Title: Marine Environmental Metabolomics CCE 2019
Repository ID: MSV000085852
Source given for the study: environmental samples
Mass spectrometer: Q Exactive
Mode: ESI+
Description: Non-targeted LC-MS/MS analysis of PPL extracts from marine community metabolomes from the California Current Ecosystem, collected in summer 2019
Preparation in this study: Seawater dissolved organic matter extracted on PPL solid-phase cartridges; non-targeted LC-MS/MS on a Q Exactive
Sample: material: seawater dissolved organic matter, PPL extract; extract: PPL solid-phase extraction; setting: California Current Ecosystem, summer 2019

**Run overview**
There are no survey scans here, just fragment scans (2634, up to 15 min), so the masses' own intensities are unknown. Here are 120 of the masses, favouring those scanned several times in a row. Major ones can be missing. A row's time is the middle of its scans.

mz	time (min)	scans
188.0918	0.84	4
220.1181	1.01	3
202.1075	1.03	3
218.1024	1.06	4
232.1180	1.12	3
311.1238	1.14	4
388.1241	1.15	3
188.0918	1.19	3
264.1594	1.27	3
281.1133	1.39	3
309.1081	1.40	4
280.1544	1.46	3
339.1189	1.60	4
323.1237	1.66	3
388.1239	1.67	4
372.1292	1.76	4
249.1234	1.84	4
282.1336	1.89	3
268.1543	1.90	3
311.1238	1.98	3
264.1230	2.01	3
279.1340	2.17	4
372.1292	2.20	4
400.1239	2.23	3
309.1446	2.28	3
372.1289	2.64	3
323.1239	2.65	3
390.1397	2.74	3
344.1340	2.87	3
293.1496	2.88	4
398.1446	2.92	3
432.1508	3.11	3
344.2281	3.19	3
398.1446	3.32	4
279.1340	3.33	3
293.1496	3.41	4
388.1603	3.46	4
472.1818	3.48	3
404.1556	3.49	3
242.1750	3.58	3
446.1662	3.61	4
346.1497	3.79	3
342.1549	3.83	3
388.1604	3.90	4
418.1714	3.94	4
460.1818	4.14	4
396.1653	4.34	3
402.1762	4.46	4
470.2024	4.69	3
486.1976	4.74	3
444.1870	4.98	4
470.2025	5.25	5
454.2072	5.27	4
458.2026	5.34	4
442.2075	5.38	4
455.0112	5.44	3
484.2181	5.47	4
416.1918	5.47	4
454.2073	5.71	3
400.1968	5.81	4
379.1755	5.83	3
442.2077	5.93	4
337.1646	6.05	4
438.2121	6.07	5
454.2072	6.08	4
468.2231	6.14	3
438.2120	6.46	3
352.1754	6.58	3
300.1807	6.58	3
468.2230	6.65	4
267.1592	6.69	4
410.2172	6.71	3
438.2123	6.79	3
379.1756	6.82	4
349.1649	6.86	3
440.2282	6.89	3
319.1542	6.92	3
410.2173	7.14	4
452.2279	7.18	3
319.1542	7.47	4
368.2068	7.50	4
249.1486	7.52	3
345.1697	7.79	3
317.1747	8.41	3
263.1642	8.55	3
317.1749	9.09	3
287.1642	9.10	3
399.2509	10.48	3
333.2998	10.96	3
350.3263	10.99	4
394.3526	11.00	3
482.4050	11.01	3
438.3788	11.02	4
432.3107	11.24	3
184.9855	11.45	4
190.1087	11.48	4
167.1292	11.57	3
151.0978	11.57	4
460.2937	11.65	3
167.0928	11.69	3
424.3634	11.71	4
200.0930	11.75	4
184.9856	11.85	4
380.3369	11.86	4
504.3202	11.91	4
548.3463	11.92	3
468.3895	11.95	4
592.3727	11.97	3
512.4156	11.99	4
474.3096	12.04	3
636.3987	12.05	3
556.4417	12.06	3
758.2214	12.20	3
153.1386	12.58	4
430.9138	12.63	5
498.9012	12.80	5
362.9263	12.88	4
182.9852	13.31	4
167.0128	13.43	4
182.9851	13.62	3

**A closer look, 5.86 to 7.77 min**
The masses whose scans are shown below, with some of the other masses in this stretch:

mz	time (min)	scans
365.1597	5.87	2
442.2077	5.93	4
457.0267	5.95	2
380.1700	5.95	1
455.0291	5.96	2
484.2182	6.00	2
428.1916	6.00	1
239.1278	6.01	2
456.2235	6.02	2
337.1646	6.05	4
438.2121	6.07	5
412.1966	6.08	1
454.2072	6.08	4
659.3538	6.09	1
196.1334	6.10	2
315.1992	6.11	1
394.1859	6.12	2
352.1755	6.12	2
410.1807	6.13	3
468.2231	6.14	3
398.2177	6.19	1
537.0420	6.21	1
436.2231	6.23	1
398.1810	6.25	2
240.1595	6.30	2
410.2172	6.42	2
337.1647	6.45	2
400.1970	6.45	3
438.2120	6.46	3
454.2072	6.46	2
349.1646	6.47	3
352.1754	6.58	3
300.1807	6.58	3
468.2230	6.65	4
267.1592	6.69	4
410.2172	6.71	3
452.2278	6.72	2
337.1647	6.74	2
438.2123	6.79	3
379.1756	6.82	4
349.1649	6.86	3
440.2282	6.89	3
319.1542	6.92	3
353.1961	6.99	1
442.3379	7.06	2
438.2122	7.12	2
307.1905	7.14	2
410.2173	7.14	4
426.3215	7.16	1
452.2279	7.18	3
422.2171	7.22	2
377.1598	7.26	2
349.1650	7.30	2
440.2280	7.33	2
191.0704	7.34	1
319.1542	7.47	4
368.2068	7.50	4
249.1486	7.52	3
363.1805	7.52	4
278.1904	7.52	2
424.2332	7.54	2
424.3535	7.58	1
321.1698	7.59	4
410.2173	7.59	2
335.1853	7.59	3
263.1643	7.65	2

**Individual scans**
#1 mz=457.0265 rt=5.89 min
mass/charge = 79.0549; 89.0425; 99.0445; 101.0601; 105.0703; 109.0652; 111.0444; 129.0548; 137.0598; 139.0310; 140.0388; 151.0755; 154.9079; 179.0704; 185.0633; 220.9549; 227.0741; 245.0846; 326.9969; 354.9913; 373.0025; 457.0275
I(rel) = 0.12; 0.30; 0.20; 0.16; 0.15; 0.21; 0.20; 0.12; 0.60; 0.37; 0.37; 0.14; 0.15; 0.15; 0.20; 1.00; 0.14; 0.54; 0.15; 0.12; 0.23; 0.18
Fragments with one fitting formula: 129.0548 C6H9O3+, 111.0444 C6H7O2+, 109.0652 C7H9O+, 105.0703 C8H9+, 101.0601 C5H9O2+, 99.0445 C5H7O2+, 79.0549 C6H7+. No formula scored well. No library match.

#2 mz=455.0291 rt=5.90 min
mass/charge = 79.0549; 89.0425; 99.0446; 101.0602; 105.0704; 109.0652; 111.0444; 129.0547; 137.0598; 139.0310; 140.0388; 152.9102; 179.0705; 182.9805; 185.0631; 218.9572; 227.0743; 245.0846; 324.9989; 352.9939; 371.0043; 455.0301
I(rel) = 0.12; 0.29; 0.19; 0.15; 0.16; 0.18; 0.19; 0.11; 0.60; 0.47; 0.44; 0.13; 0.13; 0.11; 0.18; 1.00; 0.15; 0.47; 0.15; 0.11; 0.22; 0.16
Fragments with one fitting formula: 129.0547 C6H9O3+, 111.0444 C6H7O2+, 109.0652 C7H9O+, 105.0704 C8H9+, 101.0602 C5H9O2+, 99.0446 C5H7O2+, 79.0549 C6H7+. No formula scored well. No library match.

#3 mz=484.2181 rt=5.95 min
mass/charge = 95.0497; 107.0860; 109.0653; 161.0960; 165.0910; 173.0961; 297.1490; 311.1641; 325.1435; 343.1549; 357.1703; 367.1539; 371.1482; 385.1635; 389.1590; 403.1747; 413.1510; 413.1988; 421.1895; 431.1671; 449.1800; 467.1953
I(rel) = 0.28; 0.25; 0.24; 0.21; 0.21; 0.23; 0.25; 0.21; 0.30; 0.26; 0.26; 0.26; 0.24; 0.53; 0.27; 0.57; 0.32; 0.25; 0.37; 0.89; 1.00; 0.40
Ion C23H34NO10+, likely [M+NH4]+ of C23H30O10; structure open.

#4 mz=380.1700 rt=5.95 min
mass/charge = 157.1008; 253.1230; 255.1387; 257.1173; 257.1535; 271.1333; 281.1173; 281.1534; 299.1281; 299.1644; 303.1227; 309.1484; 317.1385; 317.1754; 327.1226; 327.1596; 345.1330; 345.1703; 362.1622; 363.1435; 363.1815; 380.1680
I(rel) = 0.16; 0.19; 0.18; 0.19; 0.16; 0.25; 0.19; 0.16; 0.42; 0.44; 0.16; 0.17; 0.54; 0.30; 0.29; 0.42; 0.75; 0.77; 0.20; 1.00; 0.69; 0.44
Ion C19H26NO7+, likely [M+NH4]+ of C19H22O7; structure open.

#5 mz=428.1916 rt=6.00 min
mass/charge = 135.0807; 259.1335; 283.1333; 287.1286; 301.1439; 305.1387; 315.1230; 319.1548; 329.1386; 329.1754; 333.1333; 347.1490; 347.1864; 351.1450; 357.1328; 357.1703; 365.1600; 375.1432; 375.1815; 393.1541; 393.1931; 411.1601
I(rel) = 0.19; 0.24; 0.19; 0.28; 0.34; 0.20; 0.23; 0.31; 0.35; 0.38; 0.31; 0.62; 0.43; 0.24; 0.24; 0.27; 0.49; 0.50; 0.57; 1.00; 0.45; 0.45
Ion C20H30NO9+, likely [M+NH4]+ of C20H26O9; structure open. (p = 0.95).
Peak assignments:
135.0807 C9H11O+
259.1335 C16H19O3+
283.1333 C18H19O3+
287.1286 C17H19O4+
301.1439 C18H21O4+
305.1387 C17H21O5+
315.1230 C18H19O5+
319.1548 C18H23O5+
329.1386 C19H21O5+
333.1333 C18H21O6+
347.1490 C19H23O6+
351.1450 C18H23O7+
365.1600 C19H25O7+

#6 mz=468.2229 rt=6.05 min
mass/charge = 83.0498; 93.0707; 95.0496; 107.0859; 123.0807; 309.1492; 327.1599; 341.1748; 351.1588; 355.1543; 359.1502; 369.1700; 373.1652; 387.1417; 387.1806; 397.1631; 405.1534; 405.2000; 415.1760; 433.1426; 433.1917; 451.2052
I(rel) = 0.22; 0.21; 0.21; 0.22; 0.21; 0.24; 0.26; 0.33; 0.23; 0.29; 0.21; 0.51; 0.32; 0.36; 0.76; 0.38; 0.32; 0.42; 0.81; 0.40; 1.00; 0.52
The ion is C23H34NO9+. (p = 0.99).
Peak assignments:
83.0498 C5H7O+
93.0707 C7H9+
95.0496 C6H7O+
107.0859 C8H11+
123.0807 C8H11O+
309.1492 C20H21O3+
327.1599 C20H23O4+
341.1748 C21H25O4+
355.1543 C21H23O5+
359.1502 C20H23O6+
369.1700 C22H25O5+
373.1652 C21H25O6+
387.1806 C22H27O6+
405.2000 C18H31NO9+•
415.1760 C23H27O7+

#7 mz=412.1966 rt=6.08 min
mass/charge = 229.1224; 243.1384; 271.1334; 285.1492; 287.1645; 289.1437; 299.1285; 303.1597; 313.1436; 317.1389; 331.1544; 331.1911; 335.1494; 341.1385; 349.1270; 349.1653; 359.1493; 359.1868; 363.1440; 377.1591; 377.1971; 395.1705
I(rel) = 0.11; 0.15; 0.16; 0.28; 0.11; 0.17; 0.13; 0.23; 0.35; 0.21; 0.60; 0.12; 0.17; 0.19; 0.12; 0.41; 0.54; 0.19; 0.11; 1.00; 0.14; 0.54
Ion C20H30NO8+, likely [M+NH4]+ of C20H26O8; structure open. (p = 0.99).
Peak assignments:
229.1224 C15H17O2+
243.1384 C16H19O2+
271.1334 C17H19O3+
285.1492 C18H21O3+
287.1645 C18H23O3+
289.1437 C17H21O4+
299.1285 C18H19O4+
303.1597 C18H23O4+
313.1436 C19H21O4+
317.1389 C18H21O5+
331.1544 C19H23O5+
335.1494 C18H23O6+
341.1385 C20H21O5+
349.1653 C19H25O6+
359.1493 C20H23O6+
363.1440 C19H23O7+
395.1705 C20H27O8+

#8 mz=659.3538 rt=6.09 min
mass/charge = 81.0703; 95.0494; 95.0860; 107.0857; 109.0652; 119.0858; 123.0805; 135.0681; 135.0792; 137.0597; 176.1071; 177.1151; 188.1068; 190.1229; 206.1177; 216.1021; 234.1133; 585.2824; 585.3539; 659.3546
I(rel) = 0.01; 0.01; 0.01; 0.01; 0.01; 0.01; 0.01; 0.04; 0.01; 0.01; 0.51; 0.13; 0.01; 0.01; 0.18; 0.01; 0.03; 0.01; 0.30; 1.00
Neutral losses: C2H2O3 to 585.3539. Tentative formulas, best first: C35H51N2O10+ 0.31. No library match.

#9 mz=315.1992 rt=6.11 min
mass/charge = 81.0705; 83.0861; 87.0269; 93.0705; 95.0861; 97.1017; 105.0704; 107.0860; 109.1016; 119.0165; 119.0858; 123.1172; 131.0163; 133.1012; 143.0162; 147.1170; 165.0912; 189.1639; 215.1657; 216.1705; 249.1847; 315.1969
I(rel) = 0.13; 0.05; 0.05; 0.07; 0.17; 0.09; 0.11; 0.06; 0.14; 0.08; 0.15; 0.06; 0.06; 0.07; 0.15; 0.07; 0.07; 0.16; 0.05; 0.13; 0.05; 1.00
Tentative formulas, best first: C17H31O3S+ 0.86. Assuming C17H31O3S+: fragments: 215.1657 C12H23O3+, 189.1639 C14H21+, 165.0912 C10H13O2+, 147.1170 C11H15+, 143.0162 C6H7O2S+, 131.0163 C5H7O2S+, 123.1172 C9H15+, 119.0858 C9H11+, 119.0165 C4H7O2S+, 109.1016 C8H13+, 107.0860 C8H11+, 105.0704 C8H9+, 97.1017 C7H13+, 95.0861 C7H11+, 93.0705 C7H9+, 87.0269 C4H7S+, 83.0861 C6H11+, 81.0705 C6H9+. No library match.

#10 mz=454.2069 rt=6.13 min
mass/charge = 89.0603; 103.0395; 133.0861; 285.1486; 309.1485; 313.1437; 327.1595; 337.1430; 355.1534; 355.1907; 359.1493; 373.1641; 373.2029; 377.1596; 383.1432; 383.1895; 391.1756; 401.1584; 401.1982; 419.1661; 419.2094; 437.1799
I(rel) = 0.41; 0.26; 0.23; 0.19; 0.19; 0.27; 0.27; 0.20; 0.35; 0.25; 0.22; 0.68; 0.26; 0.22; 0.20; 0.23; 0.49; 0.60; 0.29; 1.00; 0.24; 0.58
Ion C22H32NO9+, likely [M+NH4]+ of C22H28O9; structure open. (p = 0.96).
Peak assignments:
89.0603 C4H9O2+
103.0395 C4H7O3+
285.1486 C18H21O3+
309.1485 C20H21O3+
313.1437 C19H21O4+
327.1595 C20H23O4+
359.1493 C20H23O6+
377.1596 C20H25O7+
391.1756 C21H27O7+

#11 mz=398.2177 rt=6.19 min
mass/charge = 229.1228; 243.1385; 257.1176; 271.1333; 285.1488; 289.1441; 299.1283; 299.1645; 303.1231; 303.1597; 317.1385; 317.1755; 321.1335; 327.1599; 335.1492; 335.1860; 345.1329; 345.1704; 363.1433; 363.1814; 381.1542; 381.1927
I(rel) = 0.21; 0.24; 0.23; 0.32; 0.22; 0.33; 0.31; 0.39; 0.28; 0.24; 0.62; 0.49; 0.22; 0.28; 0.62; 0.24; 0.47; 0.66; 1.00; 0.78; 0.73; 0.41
Ion C20H32NO7+, likely [M+NH4]+ of C20H28O7; structure open. (p = 0.98).
Peak assignments:
271.1333 C17H19O3+
285.1488 C18H21O3+
289.1441 C17H21O4+
299.1283 C18H19O4+
299.1645 C19H23O3+
303.1231 C17H19O5+
303.1597 C18H23O4+
317.1385 C18H21O5+
317.1755 C19H25O4+
321.1335 C17H21O6+
327.1599 C20H23O4+
335.1492 C18H23O6+
335.1860 C19H27O5+
345.1704 C20H25O5+
363.1814 C20H27O6+
381.1927 C20H29O7+

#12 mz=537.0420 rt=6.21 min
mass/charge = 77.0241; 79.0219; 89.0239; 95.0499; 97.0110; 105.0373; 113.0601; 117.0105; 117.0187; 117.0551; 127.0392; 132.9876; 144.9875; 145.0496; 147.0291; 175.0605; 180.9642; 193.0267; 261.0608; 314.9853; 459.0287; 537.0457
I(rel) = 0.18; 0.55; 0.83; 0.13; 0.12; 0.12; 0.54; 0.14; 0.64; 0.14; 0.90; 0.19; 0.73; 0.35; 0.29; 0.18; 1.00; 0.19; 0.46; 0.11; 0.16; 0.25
Fragments with one fitting formula: 127.0392 C6H7O3+, 117.0551 C5H9O3+, 117.0187 C4H5O4+, 113.0601 C6H9O2+, 95.0499 C6H7O+, 89.0239 C3H5O3+, 77.0241 C2H5O3+. No formula scored well. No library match.

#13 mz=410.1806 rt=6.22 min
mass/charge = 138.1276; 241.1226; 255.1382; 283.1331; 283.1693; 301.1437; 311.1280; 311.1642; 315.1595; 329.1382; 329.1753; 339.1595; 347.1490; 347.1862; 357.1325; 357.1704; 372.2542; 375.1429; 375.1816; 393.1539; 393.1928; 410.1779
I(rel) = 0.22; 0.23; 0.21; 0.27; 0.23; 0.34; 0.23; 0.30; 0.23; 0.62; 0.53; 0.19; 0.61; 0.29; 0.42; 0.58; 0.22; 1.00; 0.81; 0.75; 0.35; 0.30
The ion is C20H28NO8+.

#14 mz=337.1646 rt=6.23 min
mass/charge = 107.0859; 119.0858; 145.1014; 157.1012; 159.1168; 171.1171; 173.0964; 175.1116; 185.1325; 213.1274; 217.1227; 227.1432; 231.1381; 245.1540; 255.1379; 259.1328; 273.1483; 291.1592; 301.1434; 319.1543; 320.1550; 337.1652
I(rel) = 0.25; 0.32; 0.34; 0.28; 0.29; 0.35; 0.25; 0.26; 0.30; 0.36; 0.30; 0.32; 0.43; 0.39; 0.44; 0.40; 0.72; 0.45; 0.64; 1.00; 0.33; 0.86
Neutral losses: H2O to 319.1543, 2 H2O to 301.1434, CH2O2 to 291.1592, CH2O2 + H2O to 273.1483. Fragments with one fitting formula: 171.1171 C13H15+, 159.1168 C12H15+, 157.1012 C12H13+, 119.0858 C9H11+, 107.0859 C8H11+. No formula scored well. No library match.

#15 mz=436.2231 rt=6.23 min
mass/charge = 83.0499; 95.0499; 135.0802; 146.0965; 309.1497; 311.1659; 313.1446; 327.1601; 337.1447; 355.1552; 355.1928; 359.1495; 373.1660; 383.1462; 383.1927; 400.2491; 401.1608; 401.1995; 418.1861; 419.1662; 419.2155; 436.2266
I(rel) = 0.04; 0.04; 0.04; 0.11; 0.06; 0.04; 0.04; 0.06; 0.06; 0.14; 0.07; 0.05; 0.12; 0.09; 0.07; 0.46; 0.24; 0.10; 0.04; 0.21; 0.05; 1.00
Best ion formula, uncertain: C25H30N3O4+. This spectrum alone may not be enough to confirm it.

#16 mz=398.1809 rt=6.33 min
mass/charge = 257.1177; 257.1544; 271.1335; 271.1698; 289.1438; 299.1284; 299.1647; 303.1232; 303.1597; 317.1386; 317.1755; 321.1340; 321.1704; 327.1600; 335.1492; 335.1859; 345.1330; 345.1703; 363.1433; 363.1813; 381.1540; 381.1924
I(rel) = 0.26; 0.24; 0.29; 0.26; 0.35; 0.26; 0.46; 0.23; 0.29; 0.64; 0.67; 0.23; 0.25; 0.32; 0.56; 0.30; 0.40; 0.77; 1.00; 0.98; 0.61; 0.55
Ion C19H28NO8+, likely [M+NH4]+ of C19H24O8; structure open. (p = 0.96).
Peak assignments:
257.1177 C16H17O3+
257.1544 C17H21O2+
271.1335 C17H19O3+
271.1698 C18H23O2+
289.1438 C17H21O4+
299.1284 C18H19O4+
303.1232 C17H19O5+
303.1597 C18H23O4+
317.1386 C18H21O5+
321.1340 C17H21O6+
321.1704 C18H25O5+
335.1492 C18H23O6+

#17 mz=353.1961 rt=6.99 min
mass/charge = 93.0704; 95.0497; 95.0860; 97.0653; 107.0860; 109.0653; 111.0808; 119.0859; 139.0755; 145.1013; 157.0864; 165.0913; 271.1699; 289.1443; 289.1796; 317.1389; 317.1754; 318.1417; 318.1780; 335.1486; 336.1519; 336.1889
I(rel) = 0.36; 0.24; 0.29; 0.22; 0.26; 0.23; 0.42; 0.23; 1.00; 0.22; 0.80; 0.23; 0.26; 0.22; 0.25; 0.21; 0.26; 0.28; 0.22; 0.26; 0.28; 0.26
Ion C19H29O6+, likely [M+H]+ of C19H28O6; structure open. (p = 0.83).
Peak assignments:
93.0704 C7H9+
95.0497 C6H7O+
95.0860 C7H11+
97.0653 C6H9O+
107.0860 C8H11+
109.0653 C7H9O+
111.0808 C7H11O+
119.0859 C9H11+
139.0755 C8H11O2+
157.0864 C8H13O3+
165.0913 C10H13O2+
271.1699 C18H23O2+
289.1443 C17H21O4+
317.1754 C19H25O4+

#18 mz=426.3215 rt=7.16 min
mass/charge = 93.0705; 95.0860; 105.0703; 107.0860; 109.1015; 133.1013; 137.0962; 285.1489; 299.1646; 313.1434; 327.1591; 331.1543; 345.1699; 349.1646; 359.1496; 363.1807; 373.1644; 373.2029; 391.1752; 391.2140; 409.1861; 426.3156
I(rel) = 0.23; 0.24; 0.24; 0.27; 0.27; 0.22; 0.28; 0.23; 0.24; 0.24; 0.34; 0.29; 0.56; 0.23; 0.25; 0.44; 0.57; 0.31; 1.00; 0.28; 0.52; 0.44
Fragments with one fitting formula: 137.0962 C9H13O+, 109.1015 C8H13+, 107.0860 C8H11+, 105.0703 C8H9+, 95.0860 C7H11+, 93.0705 C7H9+. No formula scored well. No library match.

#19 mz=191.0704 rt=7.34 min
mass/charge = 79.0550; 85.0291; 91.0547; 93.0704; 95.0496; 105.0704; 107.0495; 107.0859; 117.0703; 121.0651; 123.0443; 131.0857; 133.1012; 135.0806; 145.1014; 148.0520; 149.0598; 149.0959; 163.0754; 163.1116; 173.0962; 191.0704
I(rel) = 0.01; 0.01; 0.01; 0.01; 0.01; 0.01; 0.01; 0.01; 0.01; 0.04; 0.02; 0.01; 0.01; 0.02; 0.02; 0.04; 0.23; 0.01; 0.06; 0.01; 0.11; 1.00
The ion is C11H11O3+. (p = 1.00).
Peak assignments:
85.0291 C4H5O2+
95.0496 C6H7O+
107.0495 C7H7O+
107.0859 C8H11+
121.0651 C8H9O+
123.0443 C7H7O2+
135.0806 C9H11O+
148.0520 C9H8O2+•
149.0598 C9H9O2+
163.0754 C10H11O2+
191.0704 precursor

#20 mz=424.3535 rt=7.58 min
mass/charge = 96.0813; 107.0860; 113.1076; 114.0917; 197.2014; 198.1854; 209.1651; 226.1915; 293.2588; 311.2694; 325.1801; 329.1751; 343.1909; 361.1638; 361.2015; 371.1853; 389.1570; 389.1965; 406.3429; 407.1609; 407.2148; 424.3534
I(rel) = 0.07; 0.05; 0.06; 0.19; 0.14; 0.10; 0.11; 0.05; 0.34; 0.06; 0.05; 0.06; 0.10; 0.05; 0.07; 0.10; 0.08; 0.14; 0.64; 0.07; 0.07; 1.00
The ion is C24H46N3O3+. (p = 1.00).
Peak assignments:
96.0813 C6H10N+
107.0860 C8H11+
113.1076 C6H13N2+
114.0917 C6H12NO+
197.2014 C12H25N2+
198.1854 C12H24NO+
209.1651 C12H21N2O+
226.1915 C12H24N3O+
293.2588 C18H33N2O+
311.2694 C18H35N2O2+
406.3429 C24H44N3O2+
424.3534 precursor

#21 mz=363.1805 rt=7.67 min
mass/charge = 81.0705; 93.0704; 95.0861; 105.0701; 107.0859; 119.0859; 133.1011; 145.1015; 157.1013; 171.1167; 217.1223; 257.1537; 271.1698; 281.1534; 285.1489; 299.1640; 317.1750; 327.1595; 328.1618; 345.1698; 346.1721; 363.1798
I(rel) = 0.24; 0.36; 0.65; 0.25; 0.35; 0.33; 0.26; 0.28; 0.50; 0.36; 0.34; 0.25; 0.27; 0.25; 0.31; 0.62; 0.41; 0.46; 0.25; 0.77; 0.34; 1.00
Ion C20H27O6+, likely [M+H]+ of C20H26O6; structure open. (p = 0.92).
Peak assignments:
81.0705 C6H9+
93.0704 C7H9+
95.0861 C7H11+
105.0701 C8H9+
107.0859 C8H11+
119.0859 C9H11+
157.1013 C12H13+
171.1167 C13H15+
217.1223 C14H17O2+
257.1537 C17H21O2+
271.1698 C18H23O2+
285.1489 C18H21O3+
317.1750 C19H25O4+
327.1595 C20H23O4+
345.1698 C20H25O5+
363.1798 precursor

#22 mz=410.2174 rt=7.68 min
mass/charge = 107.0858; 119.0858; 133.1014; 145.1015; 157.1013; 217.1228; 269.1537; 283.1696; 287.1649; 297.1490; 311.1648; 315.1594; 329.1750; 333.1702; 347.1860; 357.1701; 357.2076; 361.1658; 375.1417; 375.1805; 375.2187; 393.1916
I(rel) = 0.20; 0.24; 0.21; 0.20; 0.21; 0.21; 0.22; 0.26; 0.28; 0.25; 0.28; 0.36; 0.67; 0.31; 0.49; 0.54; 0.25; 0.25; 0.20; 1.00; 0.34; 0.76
Ion C21H32NO7+, likely [M+NH4]+ of C21H28O7; structure open. (p = 0.99).
Peak assignments:
107.0858 C8H11+
119.0858 C9H11+
157.1013 C12H13+
217.1228 C14H17O2+
269.1537 C18H21O2+
283.1696 C19H23O2+
287.1649 C18H23O3+
297.1490 C19H21O3+
311.1648 C20H23O3+
315.1594 C19H23O4+
329.1750 C20H25O4+
333.1702 C19H25O5+
347.1860 C20H27O5+
357.1701 C21H25O5+
361.1658 C20H25O6+
375.1805 C21H27O6+
393.1916 C21H29O7+

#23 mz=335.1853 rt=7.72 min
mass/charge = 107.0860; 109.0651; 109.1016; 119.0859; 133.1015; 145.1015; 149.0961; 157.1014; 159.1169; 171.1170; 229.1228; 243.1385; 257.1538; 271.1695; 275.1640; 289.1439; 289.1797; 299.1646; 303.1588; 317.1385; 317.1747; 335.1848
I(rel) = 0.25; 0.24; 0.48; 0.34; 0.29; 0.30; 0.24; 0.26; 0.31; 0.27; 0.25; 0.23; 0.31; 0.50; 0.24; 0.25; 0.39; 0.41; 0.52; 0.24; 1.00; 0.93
The ion is C19H27O5+. (p = 1.00).
Peak assignments:
107.0860 C8H11+
109.0651 C7H9O+
109.1016 C8H13+
119.0859 C9H11+
149.0961 C10H13O+
157.1014 C12H13+
159.1169 C12H15+
171.1170 C13H15+
229.1228 C15H17O2+
243.1385 C16H19O2+
257.1538 C17H21O2+
271.1695 C18H23O2+
289.1439 C17H21O4+
299.1646 C19H23O3+
317.1747 C19H25O4+
335.1848 precursor

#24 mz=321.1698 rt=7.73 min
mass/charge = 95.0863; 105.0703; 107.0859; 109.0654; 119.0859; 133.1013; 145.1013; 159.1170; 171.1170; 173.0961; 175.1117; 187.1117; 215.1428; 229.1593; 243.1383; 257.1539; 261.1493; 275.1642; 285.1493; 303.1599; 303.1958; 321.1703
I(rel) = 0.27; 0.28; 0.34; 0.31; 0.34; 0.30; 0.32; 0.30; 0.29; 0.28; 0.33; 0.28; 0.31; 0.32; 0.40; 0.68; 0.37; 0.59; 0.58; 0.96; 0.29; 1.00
Ion C18H25O5+, likely [M+H]+ of C18H24O5; structure open. (p = 0.89).
Peak assignments:
95.0863 C7H11+
105.0703 C8H9+
107.0859 C8H11+
109.0654 C7H9O+
119.0859 C9H11+
159.1170 C12H15+
171.1170 C13H15+
173.0961 C12H13O+
175.1117 C12H15O+
187.1117 C13H15O+
215.1428 C15H19O+
229.1593 C16H21O+
243.1383 C16H19O2+
257.1539 C17H21O2+
261.1493 C16H21O3+
275.1642 C17H23O3+
285.1493 C18H21O3+
303.1599 C18H23O4+
321.1703 precursor

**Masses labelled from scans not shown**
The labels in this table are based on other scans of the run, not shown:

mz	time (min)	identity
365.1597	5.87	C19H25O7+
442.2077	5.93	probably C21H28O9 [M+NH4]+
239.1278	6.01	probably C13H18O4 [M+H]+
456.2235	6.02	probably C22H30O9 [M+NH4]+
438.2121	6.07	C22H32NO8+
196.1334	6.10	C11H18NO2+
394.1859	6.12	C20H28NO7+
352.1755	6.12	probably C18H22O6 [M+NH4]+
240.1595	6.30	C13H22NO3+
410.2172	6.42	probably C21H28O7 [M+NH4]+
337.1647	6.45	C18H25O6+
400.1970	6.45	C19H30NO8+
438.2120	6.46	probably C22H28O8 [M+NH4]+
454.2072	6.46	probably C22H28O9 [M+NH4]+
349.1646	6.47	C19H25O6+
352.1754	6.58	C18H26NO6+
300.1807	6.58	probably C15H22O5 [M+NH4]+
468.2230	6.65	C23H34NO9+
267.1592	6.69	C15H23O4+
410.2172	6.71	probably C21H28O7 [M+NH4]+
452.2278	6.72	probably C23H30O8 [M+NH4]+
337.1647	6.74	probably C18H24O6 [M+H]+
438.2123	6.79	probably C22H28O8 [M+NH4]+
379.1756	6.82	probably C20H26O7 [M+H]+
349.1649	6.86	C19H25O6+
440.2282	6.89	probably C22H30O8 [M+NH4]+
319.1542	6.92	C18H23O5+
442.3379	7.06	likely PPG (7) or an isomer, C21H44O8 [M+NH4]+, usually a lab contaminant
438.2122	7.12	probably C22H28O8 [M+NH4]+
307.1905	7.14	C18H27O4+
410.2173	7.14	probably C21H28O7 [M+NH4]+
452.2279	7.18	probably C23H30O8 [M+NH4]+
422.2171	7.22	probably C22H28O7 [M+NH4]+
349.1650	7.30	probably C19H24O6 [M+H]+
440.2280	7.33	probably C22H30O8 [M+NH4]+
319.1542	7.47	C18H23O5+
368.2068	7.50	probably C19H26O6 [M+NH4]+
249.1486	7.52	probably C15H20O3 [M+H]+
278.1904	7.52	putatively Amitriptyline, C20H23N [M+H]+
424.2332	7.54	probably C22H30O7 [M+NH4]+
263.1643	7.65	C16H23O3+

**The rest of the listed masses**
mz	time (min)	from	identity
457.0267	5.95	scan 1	not assigned
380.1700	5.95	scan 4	probably C19H22O7 [M+NH4]+
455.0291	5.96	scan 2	not assigned
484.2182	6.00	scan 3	probably C23H30O10 [M+NH4]+
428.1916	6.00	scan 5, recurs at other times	probably C20H26O9 [M+NH4]+ (perhaps background, or a peak's tail)
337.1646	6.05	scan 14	not assigned
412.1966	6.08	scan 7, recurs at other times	probably C20H26O8 [M+NH4]+ (perhaps background, or a peak's tail)
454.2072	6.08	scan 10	probably C22H28O9 [M+NH4]+
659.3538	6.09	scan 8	not assigned
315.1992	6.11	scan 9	not assigned
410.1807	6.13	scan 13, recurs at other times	probably C20H28NO8+ (perhaps background, or a peak's tail)
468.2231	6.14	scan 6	C23H34NO9+
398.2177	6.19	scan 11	probably C20H28O7 [M+NH4]+
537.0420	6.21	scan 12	not assigned
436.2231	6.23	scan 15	tentatively C25H30N3O4+
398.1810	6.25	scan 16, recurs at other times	probably C19H24O8 [M+NH4]+ (perhaps background, or a peak's tail)
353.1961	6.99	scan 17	probably C19H28O6 [M+H]+
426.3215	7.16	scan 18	not assigned
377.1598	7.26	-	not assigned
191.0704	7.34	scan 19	C11H11O3+
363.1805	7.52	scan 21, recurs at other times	probably C20H26O6 [M+H]+ (perhaps background, or a peak's tail)
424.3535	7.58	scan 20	C24H46N3O3+
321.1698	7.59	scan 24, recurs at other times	probably C18H24O5 [M+H]+ (perhaps background, or a peak's tail)
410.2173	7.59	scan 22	probably C21H28O7 [M+NH4]+
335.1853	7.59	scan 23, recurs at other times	C19H27O5+ (perhaps background, or a peak's tail)